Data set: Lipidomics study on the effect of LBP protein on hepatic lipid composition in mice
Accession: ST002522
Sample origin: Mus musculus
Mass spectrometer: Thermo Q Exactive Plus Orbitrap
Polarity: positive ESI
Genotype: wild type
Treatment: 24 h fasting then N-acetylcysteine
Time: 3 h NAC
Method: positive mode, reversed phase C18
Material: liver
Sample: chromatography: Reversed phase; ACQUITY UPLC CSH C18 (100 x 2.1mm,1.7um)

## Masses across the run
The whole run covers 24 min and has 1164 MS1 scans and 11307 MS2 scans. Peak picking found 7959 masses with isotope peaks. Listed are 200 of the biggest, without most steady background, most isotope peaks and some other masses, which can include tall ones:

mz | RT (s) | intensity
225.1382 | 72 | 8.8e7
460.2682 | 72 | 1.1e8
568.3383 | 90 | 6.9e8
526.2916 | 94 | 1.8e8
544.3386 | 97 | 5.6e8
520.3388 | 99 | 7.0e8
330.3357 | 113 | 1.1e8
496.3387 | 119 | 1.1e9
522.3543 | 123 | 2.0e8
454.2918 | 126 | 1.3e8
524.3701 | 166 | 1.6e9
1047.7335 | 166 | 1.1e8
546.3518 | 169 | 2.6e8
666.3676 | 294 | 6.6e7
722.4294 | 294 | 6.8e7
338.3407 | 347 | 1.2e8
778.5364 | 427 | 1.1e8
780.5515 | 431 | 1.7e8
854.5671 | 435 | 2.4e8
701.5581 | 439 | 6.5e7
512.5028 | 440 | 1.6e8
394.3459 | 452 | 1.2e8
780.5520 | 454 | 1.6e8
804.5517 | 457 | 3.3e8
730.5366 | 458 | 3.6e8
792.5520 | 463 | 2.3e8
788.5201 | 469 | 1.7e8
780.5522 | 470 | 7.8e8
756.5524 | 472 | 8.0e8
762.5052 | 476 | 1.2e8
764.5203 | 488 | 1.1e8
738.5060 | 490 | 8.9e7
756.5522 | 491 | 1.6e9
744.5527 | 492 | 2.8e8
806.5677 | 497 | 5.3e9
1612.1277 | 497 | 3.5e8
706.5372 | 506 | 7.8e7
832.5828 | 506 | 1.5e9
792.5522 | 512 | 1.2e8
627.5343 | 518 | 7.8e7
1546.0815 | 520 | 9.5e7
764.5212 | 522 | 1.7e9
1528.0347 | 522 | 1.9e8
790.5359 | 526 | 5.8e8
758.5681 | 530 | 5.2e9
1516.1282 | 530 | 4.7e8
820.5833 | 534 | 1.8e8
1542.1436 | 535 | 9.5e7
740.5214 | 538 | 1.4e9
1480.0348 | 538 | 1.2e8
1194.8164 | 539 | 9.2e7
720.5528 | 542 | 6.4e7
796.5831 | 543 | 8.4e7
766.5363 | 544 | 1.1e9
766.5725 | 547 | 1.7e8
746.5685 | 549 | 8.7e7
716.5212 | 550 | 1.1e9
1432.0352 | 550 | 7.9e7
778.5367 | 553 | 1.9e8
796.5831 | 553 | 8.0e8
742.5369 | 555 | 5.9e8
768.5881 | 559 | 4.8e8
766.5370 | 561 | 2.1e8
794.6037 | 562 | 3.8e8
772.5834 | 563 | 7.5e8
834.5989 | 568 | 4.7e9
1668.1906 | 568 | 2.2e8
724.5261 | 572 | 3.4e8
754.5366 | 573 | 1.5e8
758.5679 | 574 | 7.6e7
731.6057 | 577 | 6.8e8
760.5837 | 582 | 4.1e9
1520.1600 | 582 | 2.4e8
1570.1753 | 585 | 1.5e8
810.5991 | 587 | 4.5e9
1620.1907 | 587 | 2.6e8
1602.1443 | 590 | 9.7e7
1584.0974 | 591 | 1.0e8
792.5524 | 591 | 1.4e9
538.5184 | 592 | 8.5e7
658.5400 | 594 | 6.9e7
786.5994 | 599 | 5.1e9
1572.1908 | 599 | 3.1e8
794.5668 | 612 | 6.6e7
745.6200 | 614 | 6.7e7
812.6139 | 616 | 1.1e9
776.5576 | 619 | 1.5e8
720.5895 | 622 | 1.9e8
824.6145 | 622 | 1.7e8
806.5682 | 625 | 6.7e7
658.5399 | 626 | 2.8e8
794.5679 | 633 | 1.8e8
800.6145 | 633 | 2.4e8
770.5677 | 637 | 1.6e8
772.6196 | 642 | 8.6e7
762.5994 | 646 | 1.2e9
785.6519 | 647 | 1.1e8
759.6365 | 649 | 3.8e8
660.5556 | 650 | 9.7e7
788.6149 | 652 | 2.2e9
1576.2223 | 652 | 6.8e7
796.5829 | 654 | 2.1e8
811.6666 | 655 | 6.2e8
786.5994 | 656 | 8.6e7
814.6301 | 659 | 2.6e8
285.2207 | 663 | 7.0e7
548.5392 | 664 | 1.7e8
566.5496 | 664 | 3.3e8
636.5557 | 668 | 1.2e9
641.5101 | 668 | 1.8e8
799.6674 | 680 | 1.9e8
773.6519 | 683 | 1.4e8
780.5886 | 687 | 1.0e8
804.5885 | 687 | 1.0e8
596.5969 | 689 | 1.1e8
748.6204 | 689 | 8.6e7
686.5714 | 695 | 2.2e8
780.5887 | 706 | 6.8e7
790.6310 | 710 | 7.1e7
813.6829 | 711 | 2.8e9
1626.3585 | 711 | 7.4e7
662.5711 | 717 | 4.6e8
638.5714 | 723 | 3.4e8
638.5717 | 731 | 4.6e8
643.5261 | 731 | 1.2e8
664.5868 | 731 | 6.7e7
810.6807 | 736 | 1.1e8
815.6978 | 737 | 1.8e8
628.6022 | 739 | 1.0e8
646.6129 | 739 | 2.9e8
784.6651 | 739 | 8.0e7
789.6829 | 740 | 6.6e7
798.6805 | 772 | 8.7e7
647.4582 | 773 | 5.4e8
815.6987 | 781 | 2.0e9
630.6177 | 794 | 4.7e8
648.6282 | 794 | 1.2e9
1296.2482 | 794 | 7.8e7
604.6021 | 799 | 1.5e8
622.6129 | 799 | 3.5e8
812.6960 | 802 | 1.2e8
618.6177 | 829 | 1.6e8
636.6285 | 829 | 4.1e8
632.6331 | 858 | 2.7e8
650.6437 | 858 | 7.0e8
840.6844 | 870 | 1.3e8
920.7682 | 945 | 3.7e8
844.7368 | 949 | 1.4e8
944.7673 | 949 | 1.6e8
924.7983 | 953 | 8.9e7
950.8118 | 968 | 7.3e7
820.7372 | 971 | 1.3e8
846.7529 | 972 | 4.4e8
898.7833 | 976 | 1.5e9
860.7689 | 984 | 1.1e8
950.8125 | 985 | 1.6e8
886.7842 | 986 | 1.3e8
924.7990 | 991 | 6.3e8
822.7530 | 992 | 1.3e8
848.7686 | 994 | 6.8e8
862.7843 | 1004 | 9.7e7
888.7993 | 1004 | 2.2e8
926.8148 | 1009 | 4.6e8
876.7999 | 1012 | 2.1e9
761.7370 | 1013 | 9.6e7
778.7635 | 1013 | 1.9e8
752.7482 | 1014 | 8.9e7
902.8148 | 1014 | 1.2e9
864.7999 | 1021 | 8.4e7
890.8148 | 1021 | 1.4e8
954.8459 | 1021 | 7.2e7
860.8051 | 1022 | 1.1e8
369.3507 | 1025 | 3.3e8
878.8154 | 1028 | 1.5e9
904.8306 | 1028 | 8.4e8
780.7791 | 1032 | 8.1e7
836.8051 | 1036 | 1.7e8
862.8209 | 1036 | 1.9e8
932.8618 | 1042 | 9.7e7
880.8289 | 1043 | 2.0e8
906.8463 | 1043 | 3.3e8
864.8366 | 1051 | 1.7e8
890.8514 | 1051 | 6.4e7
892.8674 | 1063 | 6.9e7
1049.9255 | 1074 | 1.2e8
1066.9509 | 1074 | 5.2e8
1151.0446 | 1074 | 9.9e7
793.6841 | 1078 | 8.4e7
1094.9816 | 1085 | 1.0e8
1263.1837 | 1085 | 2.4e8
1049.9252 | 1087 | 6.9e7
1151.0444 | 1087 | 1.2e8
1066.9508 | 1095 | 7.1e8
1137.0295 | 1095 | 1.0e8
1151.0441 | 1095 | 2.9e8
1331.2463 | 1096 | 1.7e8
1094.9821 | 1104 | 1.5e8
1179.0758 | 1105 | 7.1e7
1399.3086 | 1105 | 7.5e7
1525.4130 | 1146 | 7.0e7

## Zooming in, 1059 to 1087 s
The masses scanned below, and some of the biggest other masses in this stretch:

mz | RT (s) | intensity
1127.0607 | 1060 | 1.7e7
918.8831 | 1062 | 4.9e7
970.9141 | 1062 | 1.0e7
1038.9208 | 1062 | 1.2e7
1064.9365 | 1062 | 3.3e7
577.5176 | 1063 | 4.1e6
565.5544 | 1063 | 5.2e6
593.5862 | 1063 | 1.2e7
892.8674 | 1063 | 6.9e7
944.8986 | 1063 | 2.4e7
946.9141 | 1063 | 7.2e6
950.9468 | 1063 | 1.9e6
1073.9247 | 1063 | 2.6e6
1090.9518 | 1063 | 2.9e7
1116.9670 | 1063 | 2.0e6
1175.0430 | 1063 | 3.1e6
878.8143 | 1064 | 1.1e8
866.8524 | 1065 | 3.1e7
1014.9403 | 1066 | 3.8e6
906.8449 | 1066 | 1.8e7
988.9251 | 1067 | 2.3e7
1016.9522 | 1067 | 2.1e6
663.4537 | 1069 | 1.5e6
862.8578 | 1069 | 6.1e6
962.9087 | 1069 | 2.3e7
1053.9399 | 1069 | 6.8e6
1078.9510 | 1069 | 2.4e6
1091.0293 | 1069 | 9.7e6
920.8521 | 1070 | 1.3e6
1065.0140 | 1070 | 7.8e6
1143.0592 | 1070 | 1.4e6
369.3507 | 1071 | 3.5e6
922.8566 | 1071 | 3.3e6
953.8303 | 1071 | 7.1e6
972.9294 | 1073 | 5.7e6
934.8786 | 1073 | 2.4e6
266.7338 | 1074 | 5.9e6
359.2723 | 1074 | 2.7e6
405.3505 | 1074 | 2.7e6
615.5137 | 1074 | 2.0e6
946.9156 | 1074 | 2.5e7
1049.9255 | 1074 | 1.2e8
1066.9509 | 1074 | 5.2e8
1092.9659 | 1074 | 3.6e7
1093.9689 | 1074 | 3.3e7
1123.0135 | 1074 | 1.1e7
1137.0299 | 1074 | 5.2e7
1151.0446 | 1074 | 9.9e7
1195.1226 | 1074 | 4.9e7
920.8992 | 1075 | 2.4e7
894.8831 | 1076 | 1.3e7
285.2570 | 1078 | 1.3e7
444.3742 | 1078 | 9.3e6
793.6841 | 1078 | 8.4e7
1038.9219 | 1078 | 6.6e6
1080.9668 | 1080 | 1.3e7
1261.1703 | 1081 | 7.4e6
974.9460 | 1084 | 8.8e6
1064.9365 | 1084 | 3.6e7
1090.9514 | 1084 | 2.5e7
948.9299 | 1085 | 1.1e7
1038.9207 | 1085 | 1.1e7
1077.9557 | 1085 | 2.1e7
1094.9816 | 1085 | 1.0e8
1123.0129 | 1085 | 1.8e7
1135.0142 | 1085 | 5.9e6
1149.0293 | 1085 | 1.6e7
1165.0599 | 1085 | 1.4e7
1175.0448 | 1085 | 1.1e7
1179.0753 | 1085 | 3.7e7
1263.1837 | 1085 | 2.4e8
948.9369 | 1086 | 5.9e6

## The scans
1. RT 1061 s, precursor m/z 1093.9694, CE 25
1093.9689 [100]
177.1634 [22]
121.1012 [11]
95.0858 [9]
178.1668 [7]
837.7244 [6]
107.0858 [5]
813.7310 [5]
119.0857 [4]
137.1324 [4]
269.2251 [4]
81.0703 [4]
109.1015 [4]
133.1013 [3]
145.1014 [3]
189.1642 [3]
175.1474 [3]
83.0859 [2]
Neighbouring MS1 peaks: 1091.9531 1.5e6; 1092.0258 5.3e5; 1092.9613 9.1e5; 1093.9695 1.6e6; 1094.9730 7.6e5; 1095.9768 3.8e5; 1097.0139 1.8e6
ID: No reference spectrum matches. No formula scored well. Small ions: 145.1014 C11H13+, 137.1324 C10H17+, 133.1013 C10H13+, 121.1012 C9H13+, 119.0857 C9H11+, 109.1015 C8H13+, 107.0858 C8H11+, 95.0858 C7H11+, 83.0859 C6H11+, 81.0703 C6H9+.

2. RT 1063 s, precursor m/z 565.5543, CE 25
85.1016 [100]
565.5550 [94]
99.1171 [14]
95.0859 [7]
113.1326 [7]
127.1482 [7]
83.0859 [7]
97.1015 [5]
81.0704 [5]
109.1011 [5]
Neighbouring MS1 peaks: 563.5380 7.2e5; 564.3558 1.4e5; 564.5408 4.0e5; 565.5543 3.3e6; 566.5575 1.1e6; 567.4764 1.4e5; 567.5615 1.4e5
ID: Precursor ion composition C37H73O3+; no structure assigned.
Peaks:
  81.0704: C6H9+
  83.0859: C6H11+
  85.1016: C6H13+
  95.0859: C7H11+
  97.1015: C7H13+
  99.1171: C7H15+
  109.1011: C8H13+
  113.1326: C8H17+
  127.1482: C9H19+
  565.5550: C37H73O3+ precursor

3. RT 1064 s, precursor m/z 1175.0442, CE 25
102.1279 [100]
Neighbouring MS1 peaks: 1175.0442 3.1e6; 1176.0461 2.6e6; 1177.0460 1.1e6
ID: Ion formula probably C73H140NO9+. This ion alone may not settle the call. (p = 0.50).
Peaks:
  102.1279: C6H16N+

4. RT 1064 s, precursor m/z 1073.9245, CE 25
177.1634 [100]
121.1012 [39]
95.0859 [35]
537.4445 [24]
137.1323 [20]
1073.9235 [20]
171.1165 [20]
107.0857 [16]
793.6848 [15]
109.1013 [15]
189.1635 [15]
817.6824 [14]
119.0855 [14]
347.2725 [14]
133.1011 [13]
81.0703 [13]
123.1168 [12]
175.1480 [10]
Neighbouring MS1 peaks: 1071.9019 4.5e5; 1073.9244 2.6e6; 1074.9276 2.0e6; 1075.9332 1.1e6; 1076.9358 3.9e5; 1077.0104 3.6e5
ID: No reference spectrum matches. No formula scored well. Small ions: 171.1165 C13H15+, 137.1323 C10H17+, 133.1011 C10H13+, 123.1168 C9H15+, 121.1012 C9H13+, 119.0855 C9H11+, 109.1013 C8H13+, 107.0857 C8H11+, 95.0859 C7H11+, 81.0703 C6H9+.

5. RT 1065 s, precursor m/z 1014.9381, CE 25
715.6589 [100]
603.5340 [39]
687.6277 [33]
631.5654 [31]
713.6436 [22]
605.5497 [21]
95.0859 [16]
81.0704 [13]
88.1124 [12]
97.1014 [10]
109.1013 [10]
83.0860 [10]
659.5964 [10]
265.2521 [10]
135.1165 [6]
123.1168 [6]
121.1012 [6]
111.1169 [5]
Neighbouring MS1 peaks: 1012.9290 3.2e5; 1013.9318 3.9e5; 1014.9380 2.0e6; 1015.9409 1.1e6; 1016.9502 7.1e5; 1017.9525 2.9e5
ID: The ion is C65H124NO6+. (p = 1.00). Class: Glycerolipids.
Peaks:
  81.0704: C6H9+
  83.0860: C6H11+
  95.0859: C7H11+
  97.1014: C7H13+
  109.1013: C8H13+
  111.1169: C8H15+
  121.1012: C9H13+
  123.1168: C9H15+
  135.1165: C10H15+
  265.2521: C18H33O+
  603.5340: C39H71O4+
  605.5497: C39H73O4+
  631.5654: C41H75O4+
  659.5964: C43H79O4+
  687.6277: C45H83O4+
  713.6436: C47H85O4+
  715.6589: C47H87O4+

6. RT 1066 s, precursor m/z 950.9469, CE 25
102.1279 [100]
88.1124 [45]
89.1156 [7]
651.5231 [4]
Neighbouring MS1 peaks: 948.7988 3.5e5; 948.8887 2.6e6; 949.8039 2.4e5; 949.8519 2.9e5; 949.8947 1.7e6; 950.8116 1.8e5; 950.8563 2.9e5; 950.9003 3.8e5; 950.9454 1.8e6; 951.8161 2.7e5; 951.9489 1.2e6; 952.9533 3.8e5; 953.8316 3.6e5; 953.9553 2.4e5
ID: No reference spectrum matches. No formula scored well. Small ions: 102.1279 C6H16N+, 88.1124 C5H14N+.

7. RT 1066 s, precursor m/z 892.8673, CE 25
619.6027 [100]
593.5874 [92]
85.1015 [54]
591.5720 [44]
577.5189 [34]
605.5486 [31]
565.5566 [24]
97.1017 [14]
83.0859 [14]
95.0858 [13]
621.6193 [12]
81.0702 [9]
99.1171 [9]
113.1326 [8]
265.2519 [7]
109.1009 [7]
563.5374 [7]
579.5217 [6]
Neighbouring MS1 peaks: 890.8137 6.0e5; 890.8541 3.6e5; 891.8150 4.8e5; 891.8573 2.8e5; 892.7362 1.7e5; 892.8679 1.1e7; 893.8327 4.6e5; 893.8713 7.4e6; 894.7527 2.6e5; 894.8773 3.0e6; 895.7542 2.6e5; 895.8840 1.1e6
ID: C57H110O5, [M+NH4]+: TG O-54:1 or an isomer (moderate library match). Sum composition; the individual chains are not resolved. Belongs to ether triacylglycerol.
Peaks:
  83.0859: C6H11+
  85.1015: C6H13+
  95.0858: C7H11+
  97.1017: C7H13+
  99.1171: C7H15+
  109.1009: C8H13+
  113.1326: C8H17+
  593.5874: C39H77O3+
  619.6027: C41H79O3+

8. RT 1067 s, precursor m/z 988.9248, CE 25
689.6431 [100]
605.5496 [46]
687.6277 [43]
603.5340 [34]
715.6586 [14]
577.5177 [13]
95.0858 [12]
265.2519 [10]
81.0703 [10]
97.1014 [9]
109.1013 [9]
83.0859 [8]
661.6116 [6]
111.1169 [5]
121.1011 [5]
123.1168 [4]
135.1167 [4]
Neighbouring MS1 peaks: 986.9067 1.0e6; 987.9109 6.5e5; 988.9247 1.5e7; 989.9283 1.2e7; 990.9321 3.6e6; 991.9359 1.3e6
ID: triacylglycerol; TG 60:2; C63H118O6; [M+NH4]+.
Peaks:
  81.0703: C6H9+
  83.0859: C6H11+
  95.0858: C7H11+
  97.1014: C7H13+
  109.1013: C8H13+
  111.1169: C8H15+
  121.1011: C9H13+
  123.1168: C9H15+
  135.1167: C10H15+
  265.2519: C18H33O+
  577.5177: C37H69O4+
  603.5340: C39H71O4+
  605.5496: C39H73O4+
  661.6116: C43H81O4+
  687.6277: C45H83O4+
  689.6431: C45H85O4+
  715.6586: C47H87O4+

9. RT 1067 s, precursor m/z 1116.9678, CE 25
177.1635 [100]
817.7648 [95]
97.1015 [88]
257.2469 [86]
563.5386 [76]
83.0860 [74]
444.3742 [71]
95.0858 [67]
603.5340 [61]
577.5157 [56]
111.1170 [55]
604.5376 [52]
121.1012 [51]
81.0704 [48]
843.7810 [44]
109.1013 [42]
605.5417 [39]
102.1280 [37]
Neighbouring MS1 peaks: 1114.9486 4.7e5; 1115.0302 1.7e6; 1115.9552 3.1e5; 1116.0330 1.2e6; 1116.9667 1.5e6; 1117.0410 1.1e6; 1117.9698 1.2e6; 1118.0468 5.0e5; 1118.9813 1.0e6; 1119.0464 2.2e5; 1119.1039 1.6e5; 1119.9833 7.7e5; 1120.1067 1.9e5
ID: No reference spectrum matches. No formula scored well. Small ions: 121.1012 C9H13+, 111.1170 C8H15+, 109.1013 C8H13+, 102.1280 C6H16N+, 97.1015 C7H13+, 95.0858 C7H11+, 83.0860 C6H11+, 81.0704 C6H9+.

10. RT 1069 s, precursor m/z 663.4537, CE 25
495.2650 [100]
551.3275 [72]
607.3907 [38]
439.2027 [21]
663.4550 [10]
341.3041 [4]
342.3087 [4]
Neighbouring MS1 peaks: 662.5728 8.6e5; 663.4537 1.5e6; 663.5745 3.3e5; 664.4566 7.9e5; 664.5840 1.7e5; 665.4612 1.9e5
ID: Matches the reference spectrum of Tris(2,4-di-tert-butylphenyl)phosphate. Formula C42H63O4P, ion [M+H]+, structure CC(C)(C)c1ccc(OP(=O)(Oc2ccc(C(C)(C)C)cc2C(C)(C)C)Oc2ccc(C(C)(C)C)cc2C(C)(C)C)c(C(C)(C)C)c1. Isomers are not excluded. Class: Organic phosphoric acids and derivatives.
Peaks:
  439.2027: C26H32O4P+
  495.2650: C30H40O4P+
  551.3275: C34H48O4P+
  607.3907: C38H56O4P+
  663.4550: C42H64O4P+ precursor

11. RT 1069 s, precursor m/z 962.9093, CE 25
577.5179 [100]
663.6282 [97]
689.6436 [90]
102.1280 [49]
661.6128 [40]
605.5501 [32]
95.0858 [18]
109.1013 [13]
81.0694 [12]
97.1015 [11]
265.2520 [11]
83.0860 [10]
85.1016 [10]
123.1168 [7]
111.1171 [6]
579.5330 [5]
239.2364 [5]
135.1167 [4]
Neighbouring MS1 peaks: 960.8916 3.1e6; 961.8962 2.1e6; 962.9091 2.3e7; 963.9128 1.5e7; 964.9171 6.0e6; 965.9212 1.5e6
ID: The ion is C61H120NO6+. (p = 0.99). Class: Glycerolipids.
Peaks:
  81.0694: C6H9+
  83.0860: C6H11+
  85.1016: C6H13+
  95.0858: C7H11+
  97.1015: C7H13+
  109.1013: C8H13+
  111.1171: C8H15+
  123.1168: C9H15+
  135.1167: C10H15+
  239.2364: C16H31O+
  265.2520: C18H33O+
  577.5179: C37H69O4+
  605.5501: C39H73O4+
  661.6128: C43H81O4+
  663.6282: C43H83O4+
  689.6436: C45H85O4+

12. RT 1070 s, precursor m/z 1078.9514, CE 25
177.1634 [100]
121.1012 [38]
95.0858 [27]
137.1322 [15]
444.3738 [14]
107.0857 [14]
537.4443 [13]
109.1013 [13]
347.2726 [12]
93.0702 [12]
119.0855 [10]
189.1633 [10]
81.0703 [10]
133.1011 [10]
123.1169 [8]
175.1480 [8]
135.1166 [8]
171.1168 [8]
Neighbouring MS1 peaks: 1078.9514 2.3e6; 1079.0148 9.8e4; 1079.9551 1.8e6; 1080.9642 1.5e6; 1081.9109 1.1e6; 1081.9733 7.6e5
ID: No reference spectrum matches. No formula scored well. Small ions: 171.1168 C13H15+, 137.1322 C10H17+, 135.1166 C10H15+, 133.1011 C10H13+, 123.1169 C9H15+, 121.1012 C9H13+, 119.0855 C9H11+, 109.1013 C8H13+, 107.0857 C8H11+, 95.0858 C7H11+, 93.0702 C7H9+, 81.0703 C6H9+.

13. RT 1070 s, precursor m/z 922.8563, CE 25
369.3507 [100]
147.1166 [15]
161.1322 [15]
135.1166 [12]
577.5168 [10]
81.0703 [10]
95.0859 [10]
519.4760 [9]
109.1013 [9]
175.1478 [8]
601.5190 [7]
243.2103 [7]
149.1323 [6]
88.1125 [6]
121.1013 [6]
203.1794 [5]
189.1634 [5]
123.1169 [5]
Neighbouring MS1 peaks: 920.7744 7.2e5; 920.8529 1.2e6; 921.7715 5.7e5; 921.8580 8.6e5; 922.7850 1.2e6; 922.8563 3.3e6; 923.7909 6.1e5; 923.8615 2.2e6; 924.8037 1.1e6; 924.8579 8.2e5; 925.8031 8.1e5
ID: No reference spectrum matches. No formula scored well. Small ions: 161.1322 C12H17+, 149.1323 C11H17+, 147.1166 C11H15+, 135.1166 C10H15+, 121.1013 C9H13+, 109.1013 C8H13+, 95.0859 C7H11+, 88.1125 C5H14N+, 81.0703 C6H9+.

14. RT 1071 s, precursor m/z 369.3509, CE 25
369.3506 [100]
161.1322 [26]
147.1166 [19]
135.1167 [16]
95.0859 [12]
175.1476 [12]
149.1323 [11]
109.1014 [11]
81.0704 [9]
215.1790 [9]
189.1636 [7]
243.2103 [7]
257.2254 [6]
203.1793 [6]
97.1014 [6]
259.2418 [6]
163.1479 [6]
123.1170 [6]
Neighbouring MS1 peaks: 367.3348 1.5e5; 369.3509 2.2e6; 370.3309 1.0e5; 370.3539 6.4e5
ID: The ion is C27H45+. (p = 1.00). Class: Steroids and steroid derivatives.
Peaks:
  81.0704: C6H9+
  95.0859: C7H11+
  97.1014: C7H13+
  109.1014: C8H13+
  123.1170: C9H15+
  135.1167: C10H15+
  147.1166: C11H15+
  149.1323: C11H17+
  161.1322: C12H17+
  163.1479: C12H19+
  175.1476: C13H19+
  189.1636: C14H21+
  203.1793: C15H23+
  215.1790: C16H23+
  243.2103: C18H27+
  259.2418: C19H31+
  369.3506: C27H45+ precursor

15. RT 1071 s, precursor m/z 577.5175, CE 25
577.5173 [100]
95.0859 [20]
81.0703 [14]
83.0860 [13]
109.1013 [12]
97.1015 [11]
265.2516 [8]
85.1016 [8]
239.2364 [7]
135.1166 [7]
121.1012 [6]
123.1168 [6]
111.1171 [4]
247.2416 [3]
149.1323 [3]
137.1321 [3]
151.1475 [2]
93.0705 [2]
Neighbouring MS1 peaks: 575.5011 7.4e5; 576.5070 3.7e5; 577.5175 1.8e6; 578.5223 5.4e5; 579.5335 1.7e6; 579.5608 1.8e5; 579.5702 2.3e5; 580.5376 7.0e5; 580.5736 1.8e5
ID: The ion is C37H69O4+. (p = 1.00). Class: Glycerolipids.
Peaks:
  81.0703: C6H9+
  83.0860: C6H11+
  85.1016: C6H13+
  93.0705: C7H9+
  95.0859: C7H11+
  97.1015: C7H13+
  109.1013: C8H13+
  111.1171: C8H15+
  121.1012: C9H13+
  123.1168: C9H15+
  135.1166: C10H15+
  137.1321: C10H17+
  149.1323: C11H17+
  151.1475: C11H19+
  239.2364: C16H31O+
  247.2416: C18H31+
  577.5173: C37H69O4+ precursor

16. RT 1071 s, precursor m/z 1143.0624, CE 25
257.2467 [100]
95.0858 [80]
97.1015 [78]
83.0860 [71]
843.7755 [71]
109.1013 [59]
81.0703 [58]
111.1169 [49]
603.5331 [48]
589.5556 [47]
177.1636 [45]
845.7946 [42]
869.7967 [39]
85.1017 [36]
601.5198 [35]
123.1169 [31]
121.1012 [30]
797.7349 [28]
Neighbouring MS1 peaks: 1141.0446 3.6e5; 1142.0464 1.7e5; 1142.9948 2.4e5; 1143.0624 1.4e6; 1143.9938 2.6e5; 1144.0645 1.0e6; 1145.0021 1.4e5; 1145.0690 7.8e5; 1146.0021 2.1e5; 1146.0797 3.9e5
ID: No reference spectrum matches. No formula scored well. Small ions: 123.1169 C9H15+, 121.1012 C9H13+, 111.1169 C8H15+, 109.1013 C8H13+, 97.1015 C7H13+, 95.0858 C7H11+, 85.1017 C6H13+, 83.0860 C6H11+, 81.0703 C6H9+.

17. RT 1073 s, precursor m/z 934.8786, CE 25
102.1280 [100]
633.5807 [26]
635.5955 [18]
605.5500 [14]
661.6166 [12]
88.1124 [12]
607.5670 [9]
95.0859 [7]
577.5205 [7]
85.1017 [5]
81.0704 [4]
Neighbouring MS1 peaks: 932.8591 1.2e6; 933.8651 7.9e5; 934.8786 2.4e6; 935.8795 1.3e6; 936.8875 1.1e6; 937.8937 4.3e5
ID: The ion is C59H116NO6+. (p = 0.98).
Peaks:
  81.0704: C6H9+
  85.1017: C6H13+
  95.0859: C7H11+
  577.5205: C37H69O4+
  605.5500: C39H73O4+
  607.5670: C39H75O4+
  633.5807: C41H77O4+
  635.5955: C41H79O4+
  661.6166: C43H81O4+

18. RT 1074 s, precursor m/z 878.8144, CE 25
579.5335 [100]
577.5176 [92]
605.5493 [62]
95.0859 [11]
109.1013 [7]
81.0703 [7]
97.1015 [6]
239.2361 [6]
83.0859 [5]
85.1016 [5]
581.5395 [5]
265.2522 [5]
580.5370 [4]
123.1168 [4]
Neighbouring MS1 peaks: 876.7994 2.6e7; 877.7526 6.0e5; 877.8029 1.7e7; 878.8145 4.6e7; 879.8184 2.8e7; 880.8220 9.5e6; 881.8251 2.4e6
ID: Lipid: TG 52:1 (C55H104O6, [M+NH4]+).
Peaks:
  81.0703: C6H9+
  83.0859: C6H11+
  85.1016: C6H13+
  95.0859: C7H11+
  97.1015: C7H13+
  109.1013: C8H13+
  123.1168: C9H15+
  265.2522: C18H33O+
  577.5176: C37H69O4+
  579.5335: C37H71O4+
  605.5493: C39H73O4+

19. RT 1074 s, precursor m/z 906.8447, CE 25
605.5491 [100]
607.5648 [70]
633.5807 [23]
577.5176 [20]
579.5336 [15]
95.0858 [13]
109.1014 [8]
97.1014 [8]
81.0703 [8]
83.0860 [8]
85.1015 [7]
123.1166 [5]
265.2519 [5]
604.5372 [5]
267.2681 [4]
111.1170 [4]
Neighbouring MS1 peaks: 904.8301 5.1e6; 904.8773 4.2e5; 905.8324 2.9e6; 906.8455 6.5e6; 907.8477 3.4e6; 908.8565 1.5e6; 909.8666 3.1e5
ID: [M+NH4]+ of TG 54:1, C57H108O6 (rule-based lipid annotation).
Peaks:
  81.0703: C6H9+
  83.0860: C6H11+
  85.1015: C6H13+
  95.0858: C7H11+
  97.1014: C7H13+
  109.1014: C8H13+
  111.1170: C8H15+
  123.1166: C9H15+
  265.2519: C18H33O+
  267.2681: C18H35O+
  577.5176: C37H69O4+
  579.5336: C37H71O4+
  605.5491: C39H73O4+
  607.5648: C39H75O4+
  633.5807: C41H77O4+

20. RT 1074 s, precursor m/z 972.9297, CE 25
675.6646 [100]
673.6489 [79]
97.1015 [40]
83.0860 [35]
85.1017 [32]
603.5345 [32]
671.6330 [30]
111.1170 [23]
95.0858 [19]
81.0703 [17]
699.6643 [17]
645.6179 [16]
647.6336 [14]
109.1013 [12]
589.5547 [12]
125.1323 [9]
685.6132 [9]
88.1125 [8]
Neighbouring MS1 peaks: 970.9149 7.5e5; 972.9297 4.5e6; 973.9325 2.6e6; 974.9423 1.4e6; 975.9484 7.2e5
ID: The ion is C63H122NO5+. This ion alone may not settle the call. (p = 0.92).
Peaks:
  81.0703: C6H9+
  83.0860: C6H11+
  85.1017: C6H13+
  88.1125: C5H14N+
  95.0858: C7H11+
  97.1015: C7H13+
  109.1013: C8H13+
  111.1170: C8H15+
  125.1323: C9H17+
  589.5547: C39H73O3+
  603.5345: C39H71O4+
  645.6179: C43H81O3+
  647.6336: C43H83O3+
  671.6330: C45H83O3+
  673.6489: C45H85O3+
  675.6646: C45H87O3+
  699.6643: C47H87O3+

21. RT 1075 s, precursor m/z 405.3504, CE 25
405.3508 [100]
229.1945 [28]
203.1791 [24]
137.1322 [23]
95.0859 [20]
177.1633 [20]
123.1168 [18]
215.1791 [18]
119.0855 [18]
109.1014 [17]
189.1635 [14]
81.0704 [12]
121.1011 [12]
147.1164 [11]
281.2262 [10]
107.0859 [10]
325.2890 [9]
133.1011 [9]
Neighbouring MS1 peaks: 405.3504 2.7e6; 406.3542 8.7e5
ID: The ion is C30H45+. (p = 0.98).
Peaks:
  81.0704: C6H9+
  95.0859: C7H11+
  107.0859: C8H11+
  109.1014: C8H13+
  119.0855: C9H11+
  121.1011: C9H13+
  123.1168: C9H15+
  133.1011: C10H13+
  137.1322: C10H17+
  147.1164: C11H15+
  177.1633: C13H21+
  189.1635: C14H21+
  203.1791: C15H23+
  215.1791: C16H23+
  229.1945: C17H25+
  281.2262: C21H29+
  325.2890: C24H37+
  405.3508: C30H45+ precursor

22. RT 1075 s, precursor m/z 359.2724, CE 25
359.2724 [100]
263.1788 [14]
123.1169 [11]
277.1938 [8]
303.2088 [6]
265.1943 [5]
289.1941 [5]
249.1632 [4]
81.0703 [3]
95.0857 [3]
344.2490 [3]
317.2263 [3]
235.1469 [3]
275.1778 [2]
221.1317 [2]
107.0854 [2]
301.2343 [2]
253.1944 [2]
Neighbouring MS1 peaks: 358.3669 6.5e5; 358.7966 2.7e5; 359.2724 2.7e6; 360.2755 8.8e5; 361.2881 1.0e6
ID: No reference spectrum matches. No formula scored well. Mass differences fit C3H6 to 317.2263. Small ions: 123.1169 C9H15+, 107.0854 C8H11+, 95.0857 C7H11+, 81.0703 C6H9+.

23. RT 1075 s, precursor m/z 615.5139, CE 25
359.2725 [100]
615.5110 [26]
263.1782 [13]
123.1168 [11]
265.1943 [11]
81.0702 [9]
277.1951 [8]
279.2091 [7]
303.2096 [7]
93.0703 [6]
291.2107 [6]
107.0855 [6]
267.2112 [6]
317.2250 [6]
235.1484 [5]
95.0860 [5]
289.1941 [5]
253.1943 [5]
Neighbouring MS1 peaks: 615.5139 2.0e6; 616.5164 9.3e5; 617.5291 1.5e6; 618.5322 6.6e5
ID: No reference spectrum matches. No formula scored well. Small ions: 123.1168 C9H15+, 107.0855 C8H11+, 95.0860 C7H11+, 93.0703 C7H9+, 81.0702 C6H9+.

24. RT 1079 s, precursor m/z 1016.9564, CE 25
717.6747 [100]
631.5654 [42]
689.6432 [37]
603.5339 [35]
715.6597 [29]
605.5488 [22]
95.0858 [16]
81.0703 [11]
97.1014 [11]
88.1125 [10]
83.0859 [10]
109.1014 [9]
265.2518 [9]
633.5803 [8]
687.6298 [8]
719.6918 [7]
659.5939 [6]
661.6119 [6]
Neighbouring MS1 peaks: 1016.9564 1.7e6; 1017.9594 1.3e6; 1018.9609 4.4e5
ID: The ion is C65H126NO6+. (p = 0.99). Class: Glycerolipids.
Peaks:
  81.0703: C6H9+
  83.0859: C6H11+
  95.0858: C7H11+
  97.1014: C7H13+
  109.1014: C8H13+
  265.2518: C18H33O+
  603.5339: C39H71O4+
  605.5488: C39H73O4+
  631.5654: C41H75O4+
  633.5803: C41H77O4+
  661.6119: C43H81O4+
  687.6298: C45H83O4+
  689.6432: C45H85O4+
  715.6597: C47H87O4+
  717.6747: C47H89O4+
  719.6918: C47H91O4+

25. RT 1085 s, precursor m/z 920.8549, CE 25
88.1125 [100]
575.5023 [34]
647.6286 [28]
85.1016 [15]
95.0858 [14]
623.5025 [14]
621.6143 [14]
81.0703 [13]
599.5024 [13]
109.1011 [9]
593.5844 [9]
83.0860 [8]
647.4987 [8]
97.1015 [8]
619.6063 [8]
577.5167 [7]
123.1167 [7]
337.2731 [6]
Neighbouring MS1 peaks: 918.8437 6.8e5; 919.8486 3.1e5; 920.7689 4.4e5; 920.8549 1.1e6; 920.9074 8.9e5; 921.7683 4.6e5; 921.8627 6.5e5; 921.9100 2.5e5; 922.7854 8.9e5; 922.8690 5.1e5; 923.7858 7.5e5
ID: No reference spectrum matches. No formula scored well. Small ions: 123.1167 C9H15+, 109.1011 C8H13+, 97.1015 C7H13+, 95.0858 C7H11+, 88.1125 C5H14N+, 85.1016 C6H13+, 83.0860 C6H11+, 81.0703 C6H9+. The spectrum may be mixed.

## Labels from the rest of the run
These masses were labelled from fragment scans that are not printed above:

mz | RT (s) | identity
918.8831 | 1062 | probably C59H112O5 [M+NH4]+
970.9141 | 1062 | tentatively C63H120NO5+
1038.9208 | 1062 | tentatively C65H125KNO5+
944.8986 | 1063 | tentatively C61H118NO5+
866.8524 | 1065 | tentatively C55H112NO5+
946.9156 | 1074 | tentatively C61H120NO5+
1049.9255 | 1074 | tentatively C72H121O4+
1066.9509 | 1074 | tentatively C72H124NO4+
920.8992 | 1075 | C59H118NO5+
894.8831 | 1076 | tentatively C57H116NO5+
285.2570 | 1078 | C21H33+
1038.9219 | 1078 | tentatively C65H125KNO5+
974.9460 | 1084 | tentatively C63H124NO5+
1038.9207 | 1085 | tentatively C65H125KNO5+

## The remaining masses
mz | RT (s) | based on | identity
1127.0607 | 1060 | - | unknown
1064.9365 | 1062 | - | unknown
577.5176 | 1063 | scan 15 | C37H69O4+
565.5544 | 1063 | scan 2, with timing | C37H73O3+, probably an in-source fragment of the molecule that gives 892.8674 (tentatively TG O-54:1 or an isomer)
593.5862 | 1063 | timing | probably an in-source fragment of the molecule that gives 892.8674 (tentatively TG O-54:1 or an isomer)
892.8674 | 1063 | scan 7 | tentatively TG O-54:1 or an isomer, C57H110O5 [M+NH4]+
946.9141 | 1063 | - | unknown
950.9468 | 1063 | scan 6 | unknown
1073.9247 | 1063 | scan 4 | unknown
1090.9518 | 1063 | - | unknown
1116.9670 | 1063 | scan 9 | unknown
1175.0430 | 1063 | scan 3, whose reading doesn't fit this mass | unknown
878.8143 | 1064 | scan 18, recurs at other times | TG 52:1, C55H104O6 [M+NH4]+ (perhaps background, or a peak's tail)
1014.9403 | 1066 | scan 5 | C65H124NO6+
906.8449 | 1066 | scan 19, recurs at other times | TG 54:1, C57H108O6 [M+NH4]+ (perhaps background, or a peak's tail)
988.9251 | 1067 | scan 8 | TG 60:2, C63H118O6 [M+NH4]+
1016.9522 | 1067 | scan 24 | C65H126NO6+
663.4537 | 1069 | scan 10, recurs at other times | putatively Tris(2,4-di-tert-butylphenyl)phosphate, C42H63O4P [M+H]+, usually a lab contaminant (perhaps background, or a peak's tail)
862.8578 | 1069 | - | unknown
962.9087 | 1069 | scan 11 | C61H120NO6+
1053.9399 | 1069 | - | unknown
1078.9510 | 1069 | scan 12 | unknown
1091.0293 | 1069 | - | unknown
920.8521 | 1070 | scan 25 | unknown
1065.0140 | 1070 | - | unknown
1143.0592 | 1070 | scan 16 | unknown
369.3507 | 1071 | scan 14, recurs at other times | C27H45+ (perhaps background, or a peak's tail)
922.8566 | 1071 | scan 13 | unknown
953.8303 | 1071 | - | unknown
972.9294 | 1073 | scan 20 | probably C63H122NO5+
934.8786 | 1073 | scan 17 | C59H116NO6+
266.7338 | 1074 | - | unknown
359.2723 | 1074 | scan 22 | unknown
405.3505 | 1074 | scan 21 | C30H45+
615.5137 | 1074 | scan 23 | unknown
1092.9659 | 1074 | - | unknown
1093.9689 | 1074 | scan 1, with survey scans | probably an isotope peak of 1092.9659
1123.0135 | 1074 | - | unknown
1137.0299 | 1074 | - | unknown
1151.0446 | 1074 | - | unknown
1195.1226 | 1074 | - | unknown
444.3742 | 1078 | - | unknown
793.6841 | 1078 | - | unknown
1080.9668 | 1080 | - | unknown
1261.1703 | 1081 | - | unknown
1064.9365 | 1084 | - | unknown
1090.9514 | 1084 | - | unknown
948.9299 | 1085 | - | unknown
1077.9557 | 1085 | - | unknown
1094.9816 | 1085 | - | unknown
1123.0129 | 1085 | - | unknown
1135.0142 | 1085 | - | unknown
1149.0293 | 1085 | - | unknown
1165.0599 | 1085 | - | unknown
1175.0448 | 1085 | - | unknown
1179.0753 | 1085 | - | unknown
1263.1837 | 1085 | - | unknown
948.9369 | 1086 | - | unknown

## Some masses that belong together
- At 1063 s, 3 masses probably come from one molecule, tentatively TG O-54:1 or an isomer (C57H110O5): 892.8674 [M+NH4]+, 565.5544 fragment and 593.5862 fragment.